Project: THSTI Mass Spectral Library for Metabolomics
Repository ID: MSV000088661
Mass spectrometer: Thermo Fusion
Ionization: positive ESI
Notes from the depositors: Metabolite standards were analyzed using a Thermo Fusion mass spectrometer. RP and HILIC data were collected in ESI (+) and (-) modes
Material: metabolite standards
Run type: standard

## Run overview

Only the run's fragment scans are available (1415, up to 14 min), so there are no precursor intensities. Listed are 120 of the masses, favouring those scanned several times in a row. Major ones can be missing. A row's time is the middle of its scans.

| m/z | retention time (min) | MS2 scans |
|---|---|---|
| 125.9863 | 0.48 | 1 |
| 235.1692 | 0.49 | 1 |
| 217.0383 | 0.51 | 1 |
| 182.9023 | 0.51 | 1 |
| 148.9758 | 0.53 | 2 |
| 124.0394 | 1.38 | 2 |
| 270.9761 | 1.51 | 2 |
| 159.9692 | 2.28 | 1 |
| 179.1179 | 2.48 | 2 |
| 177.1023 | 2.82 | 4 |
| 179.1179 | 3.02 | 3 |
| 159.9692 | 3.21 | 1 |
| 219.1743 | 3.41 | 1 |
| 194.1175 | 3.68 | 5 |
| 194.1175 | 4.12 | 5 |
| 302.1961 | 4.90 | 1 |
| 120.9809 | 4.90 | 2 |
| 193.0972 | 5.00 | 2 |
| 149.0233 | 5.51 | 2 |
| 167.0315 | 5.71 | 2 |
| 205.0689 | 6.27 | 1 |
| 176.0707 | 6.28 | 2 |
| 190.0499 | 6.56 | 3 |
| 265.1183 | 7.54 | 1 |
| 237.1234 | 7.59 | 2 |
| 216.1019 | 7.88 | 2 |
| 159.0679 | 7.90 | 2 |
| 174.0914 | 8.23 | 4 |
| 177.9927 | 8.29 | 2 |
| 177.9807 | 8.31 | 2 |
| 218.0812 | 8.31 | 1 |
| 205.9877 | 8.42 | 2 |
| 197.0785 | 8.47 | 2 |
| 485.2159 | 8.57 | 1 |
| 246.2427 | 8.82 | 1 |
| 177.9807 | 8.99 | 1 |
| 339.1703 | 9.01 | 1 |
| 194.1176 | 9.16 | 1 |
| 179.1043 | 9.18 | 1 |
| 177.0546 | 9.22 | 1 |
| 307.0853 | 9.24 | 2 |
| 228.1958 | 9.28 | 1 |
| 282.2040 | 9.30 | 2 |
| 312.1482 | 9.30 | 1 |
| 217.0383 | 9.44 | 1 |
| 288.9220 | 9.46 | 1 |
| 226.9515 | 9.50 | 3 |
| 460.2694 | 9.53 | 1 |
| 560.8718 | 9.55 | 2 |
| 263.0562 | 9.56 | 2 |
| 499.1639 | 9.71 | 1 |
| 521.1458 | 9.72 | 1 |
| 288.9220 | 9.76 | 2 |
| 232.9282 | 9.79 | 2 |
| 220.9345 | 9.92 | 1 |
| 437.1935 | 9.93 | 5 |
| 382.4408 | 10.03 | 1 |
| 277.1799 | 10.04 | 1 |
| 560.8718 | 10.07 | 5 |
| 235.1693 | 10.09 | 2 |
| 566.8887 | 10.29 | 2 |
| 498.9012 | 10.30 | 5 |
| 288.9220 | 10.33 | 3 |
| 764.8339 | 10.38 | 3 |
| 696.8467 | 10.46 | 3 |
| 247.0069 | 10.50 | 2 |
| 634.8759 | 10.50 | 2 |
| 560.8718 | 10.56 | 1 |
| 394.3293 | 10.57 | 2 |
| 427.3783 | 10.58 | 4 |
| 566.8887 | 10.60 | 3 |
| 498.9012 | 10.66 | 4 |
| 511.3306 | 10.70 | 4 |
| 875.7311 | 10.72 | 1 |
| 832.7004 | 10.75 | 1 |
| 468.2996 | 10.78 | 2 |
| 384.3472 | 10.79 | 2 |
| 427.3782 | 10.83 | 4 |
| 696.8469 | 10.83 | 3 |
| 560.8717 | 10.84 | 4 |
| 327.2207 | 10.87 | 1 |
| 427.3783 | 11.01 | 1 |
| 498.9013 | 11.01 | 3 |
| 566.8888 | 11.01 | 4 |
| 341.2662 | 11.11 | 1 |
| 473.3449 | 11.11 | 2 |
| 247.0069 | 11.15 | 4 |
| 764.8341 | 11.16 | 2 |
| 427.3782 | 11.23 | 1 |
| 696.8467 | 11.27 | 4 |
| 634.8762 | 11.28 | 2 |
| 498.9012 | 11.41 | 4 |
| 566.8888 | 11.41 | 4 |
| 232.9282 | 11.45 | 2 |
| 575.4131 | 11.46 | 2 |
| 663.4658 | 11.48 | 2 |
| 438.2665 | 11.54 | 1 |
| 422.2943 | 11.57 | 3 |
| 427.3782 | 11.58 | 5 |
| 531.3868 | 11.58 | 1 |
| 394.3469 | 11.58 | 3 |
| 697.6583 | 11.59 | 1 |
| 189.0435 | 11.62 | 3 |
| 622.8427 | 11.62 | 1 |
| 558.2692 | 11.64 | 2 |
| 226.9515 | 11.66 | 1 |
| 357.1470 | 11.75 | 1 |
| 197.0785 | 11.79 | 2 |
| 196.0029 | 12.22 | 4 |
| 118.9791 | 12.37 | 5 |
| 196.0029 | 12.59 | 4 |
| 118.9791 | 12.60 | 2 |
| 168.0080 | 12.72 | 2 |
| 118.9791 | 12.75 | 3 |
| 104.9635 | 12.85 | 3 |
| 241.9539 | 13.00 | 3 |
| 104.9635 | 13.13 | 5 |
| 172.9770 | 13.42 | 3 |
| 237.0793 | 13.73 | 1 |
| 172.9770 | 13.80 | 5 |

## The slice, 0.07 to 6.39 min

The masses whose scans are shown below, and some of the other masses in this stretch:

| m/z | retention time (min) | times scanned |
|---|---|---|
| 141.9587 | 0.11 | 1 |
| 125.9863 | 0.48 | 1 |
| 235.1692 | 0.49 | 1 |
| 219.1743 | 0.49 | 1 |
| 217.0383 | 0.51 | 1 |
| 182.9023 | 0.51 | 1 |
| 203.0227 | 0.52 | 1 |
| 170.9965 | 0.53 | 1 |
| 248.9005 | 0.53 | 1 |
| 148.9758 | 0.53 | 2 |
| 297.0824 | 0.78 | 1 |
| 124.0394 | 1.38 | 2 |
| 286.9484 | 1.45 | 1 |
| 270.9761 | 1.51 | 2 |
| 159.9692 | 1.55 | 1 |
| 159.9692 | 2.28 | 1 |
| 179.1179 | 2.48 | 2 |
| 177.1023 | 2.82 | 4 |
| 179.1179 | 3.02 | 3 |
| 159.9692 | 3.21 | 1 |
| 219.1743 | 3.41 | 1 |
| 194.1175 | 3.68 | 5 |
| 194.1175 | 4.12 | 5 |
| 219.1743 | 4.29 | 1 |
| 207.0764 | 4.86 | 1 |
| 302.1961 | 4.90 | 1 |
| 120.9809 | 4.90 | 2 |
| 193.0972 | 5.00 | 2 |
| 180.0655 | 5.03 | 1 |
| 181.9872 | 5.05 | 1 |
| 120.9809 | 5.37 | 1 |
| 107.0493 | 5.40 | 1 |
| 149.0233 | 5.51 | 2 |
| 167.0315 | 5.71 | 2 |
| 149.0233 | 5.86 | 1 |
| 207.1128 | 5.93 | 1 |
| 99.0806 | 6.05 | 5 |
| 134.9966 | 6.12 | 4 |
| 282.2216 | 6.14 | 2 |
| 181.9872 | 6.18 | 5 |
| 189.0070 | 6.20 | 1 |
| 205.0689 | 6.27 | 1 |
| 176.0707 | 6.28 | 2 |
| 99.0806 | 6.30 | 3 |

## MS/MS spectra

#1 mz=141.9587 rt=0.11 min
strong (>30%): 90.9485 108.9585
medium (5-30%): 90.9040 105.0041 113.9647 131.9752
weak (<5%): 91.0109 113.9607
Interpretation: Likely inorganic or metal-containing ion.

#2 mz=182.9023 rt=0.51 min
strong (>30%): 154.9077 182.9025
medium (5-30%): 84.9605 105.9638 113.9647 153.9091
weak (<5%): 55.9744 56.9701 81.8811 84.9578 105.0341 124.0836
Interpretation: Likely inorganic or metal-containing ion.

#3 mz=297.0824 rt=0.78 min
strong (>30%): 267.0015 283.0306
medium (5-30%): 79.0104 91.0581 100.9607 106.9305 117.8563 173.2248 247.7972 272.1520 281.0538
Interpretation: Likely metal adduct ion.

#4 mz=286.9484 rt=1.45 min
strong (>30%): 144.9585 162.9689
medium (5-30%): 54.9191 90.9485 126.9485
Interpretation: Likely inorganic or metal-containing ion.

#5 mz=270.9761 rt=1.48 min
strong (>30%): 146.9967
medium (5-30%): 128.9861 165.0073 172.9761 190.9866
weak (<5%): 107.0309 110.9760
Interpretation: Likely inorganic or metal-containing ion.

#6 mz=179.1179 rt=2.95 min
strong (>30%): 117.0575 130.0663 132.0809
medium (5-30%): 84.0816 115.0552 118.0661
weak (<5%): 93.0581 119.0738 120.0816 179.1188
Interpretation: Composition C10H15N2O+; not identified further. Likely class: Pyridines and derivatives.
Peaks: m/z 179.1188 precursor; m/z 132.0809 C9H10N+ (loss of CH5NO); m/z 118.0661 C8H8N+ (loss of C2H7NO); m/z 117.0575 C8H7N+•; m/z 115.0552 C9H7+; m/z 84.0816 C5H10N+ (loss of C5H5NO)

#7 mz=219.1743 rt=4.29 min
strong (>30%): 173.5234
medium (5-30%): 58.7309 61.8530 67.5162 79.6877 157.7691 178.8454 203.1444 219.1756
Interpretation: Best ion formula, uncertain: C15H23O+. A better scan would help confirm this. Much of the strong signal is not assigned to this ion.

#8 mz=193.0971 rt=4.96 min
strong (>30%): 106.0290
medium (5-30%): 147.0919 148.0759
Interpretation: Likely formula C10H12N2O2 ([M+H]+, ion C10H13N2O2+).
Peaks: m/z 148.0759 C9H10NO+ (loss of CH3NO); m/z 147.0919 C9H11N2+ (loss of CH2O2); m/z 106.0290 C6H4NO+ (loss of C4H9NO)
Structure candidates for C10H12N2O2 [M+H]+, most likely first: 3-(4-Formylaminobutyryl)pyridine, O=CNCCCC(=O)c1cccnc1 (0.48); other (0.52)

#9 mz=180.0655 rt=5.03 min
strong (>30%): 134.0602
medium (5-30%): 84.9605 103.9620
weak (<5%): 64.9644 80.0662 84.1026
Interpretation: Likely formula C9H9NO3 ([M+H]+, ion C9H10NO3+).
Peaks: m/z 134.0602 C8H8NO+ (loss of CH2O2)

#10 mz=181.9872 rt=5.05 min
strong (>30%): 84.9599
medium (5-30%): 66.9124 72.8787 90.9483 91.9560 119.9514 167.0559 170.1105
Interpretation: Likely inorganic or metal-containing ion.

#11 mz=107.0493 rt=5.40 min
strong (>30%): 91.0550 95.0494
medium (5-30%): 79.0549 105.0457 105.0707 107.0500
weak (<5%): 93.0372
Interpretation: Composition C7H7O+; not identified further.
Peaks: m/z 79.0549 C6H7+ (loss of CO)

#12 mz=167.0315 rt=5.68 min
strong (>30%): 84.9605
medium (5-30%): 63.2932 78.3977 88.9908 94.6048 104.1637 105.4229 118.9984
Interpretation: Best ion formula, uncertain: C6H8NaO4+. Much of the strong signal is not assigned to this ion.

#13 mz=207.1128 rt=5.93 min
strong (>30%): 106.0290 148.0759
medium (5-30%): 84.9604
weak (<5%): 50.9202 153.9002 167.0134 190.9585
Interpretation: Likely formula C11H14N2O2 ([M+H]+, ion C11H15N2O2+).
Peaks: m/z 148.0759 C9H10NO+ (loss of C2H5NO); m/z 106.0290 C6H4NO+

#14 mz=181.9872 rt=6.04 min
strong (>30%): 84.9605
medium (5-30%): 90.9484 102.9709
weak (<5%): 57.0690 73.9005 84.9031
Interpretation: Likely inorganic or metal-containing ion. A better scan would help confirm this.

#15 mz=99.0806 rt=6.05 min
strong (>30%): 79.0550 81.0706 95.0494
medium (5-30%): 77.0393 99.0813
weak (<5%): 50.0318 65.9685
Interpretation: Likely formula C6H10O ([M+H]+, ion C6H11O+).

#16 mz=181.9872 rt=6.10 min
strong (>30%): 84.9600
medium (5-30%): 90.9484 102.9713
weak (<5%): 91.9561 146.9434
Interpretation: Likely inorganic or metal-containing ion. A better scan would help confirm this.

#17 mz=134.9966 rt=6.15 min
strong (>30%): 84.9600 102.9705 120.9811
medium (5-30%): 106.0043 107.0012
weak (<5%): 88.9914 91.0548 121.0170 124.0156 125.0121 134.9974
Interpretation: Likely calcium adduct ion: CaC2H7O4+.

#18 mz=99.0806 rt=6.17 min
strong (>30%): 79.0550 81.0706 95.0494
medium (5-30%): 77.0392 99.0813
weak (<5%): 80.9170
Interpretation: Likely formula C6H10O ([M+H]+, ion C6H11O+).

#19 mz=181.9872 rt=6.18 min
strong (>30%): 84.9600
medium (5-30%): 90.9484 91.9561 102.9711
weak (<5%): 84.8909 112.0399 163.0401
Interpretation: Likely inorganic or metal-containing ion. A better scan would help confirm this.

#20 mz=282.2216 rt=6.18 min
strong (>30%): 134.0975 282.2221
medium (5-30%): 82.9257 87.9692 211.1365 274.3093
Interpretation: Composition C20H28N+; not identified further. A better scan would help confirm this.

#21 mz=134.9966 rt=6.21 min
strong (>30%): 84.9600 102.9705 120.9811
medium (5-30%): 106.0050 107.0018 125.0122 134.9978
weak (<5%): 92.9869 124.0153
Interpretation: Likely metal adduct ion.

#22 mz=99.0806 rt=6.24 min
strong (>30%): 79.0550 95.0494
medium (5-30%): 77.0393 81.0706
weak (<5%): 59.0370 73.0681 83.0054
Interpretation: Likely formula C6H10O ([M+H]+, ion C6H11O+).

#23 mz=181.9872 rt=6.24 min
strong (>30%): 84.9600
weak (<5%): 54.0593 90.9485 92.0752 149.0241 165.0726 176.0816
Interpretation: Likely inorganic or metal-containing ion.

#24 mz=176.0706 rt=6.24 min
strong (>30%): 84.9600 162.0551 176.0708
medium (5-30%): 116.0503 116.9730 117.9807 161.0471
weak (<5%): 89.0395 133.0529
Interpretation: Likely formula C10H9NO2 ([M+H]+, ion C10H10NO2+).
Peaks: m/z 176.0708 precursor; m/z 162.0551 C9H8NO2+ (loss of CH2); m/z 161.0471 C9H7NO2+•; m/z 116.0503 C8H6N+ (loss of C2H4O2)
Structure candidates for C10H9NO2 [M+H]+, most likely first: 2-methoxyquinolin-8-ol, COc1ccc2cccc(O)c2n1 (0.07); 2-methoxyquinolin-6-ol, COc1ccc2cc(O)ccc2n1 (0.05); 2-methoxyquinolin-7-ol, COc1ccc2ccc(O)cc2n1 (0.04); other (0.84)

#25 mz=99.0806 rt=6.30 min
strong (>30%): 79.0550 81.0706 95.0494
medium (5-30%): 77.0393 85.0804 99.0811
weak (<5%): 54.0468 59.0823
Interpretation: Likely formula C6H10O ([M+H]+, ion C6H11O+).

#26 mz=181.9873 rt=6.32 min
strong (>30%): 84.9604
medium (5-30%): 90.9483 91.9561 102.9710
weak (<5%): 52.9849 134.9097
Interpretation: Likely inorganic or metal-containing ion. A better scan would help confirm this.

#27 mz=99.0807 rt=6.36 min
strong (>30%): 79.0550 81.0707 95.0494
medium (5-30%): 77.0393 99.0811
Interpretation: Likely formula C6H10O ([M+H]+, ion C6H11O+).

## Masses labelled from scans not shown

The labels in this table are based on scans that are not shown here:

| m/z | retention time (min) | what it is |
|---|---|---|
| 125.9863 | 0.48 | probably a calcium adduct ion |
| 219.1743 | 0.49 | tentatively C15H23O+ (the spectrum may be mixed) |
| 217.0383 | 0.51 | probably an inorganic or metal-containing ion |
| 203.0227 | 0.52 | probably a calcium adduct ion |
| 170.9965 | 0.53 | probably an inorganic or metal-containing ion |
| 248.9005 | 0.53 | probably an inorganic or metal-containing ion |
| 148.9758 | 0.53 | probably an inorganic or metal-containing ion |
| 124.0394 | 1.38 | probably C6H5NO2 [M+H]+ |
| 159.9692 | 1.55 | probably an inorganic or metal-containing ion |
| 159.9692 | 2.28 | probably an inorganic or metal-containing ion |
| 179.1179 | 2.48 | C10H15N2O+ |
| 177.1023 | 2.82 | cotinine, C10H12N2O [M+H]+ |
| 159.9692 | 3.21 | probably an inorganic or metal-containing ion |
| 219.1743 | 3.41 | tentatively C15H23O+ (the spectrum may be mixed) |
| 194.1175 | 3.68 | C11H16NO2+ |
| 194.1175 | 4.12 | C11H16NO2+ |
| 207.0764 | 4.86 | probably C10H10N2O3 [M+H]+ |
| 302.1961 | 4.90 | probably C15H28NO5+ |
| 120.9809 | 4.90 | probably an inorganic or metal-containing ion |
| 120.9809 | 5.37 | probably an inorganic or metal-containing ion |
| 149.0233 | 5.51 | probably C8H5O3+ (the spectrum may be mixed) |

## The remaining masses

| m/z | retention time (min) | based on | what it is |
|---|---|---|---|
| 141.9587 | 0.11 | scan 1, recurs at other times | probably an inorganic or metal-containing ion (perhaps background, or a peak's tail) |
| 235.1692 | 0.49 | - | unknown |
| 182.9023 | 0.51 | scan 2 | probably an inorganic or metal-containing ion |
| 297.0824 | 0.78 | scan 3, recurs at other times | probably a metal adduct ion (perhaps background, or a peak's tail) |
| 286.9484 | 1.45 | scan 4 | probably an inorganic or metal-containing ion |
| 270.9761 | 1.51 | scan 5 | probably an inorganic or metal-containing ion |
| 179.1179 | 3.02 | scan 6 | C10H15N2O+ |
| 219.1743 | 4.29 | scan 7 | tentatively C15H23O+ (the spectrum may be mixed) |
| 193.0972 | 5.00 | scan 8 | probably C10H12N2O2 [M+H]+ |
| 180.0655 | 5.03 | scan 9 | probably C9H9NO3 [M+H]+ |
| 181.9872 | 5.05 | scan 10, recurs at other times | probably an inorganic or metal-containing ion (perhaps background, or a peak's tail) |
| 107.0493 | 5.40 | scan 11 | C7H7O+ |
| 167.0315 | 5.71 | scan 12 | tentatively C6H8NaO4+ (the spectrum may be mixed) |
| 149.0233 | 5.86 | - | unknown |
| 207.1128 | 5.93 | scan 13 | probably C11H14N2O2 [M+H]+ |
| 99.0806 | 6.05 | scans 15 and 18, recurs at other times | probably C6H10O [M+H]+ (perhaps background, or a peak's tail) |
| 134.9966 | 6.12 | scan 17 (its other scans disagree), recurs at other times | probably a calcium adduct ion (perhaps background, or a peak's tail) |
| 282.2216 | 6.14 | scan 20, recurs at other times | probably C20H28N+ (perhaps background, or a peak's tail) |
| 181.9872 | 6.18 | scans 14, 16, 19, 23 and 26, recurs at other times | probably an inorganic or metal-containing ion (perhaps background, or a peak's tail) |
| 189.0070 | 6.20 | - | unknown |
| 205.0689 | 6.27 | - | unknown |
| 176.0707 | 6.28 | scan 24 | probably C10H9NO2 [M+H]+ |
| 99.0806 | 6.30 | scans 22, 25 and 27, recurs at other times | probably C6H10O [M+H]+ (perhaps background, or a peak's tail) |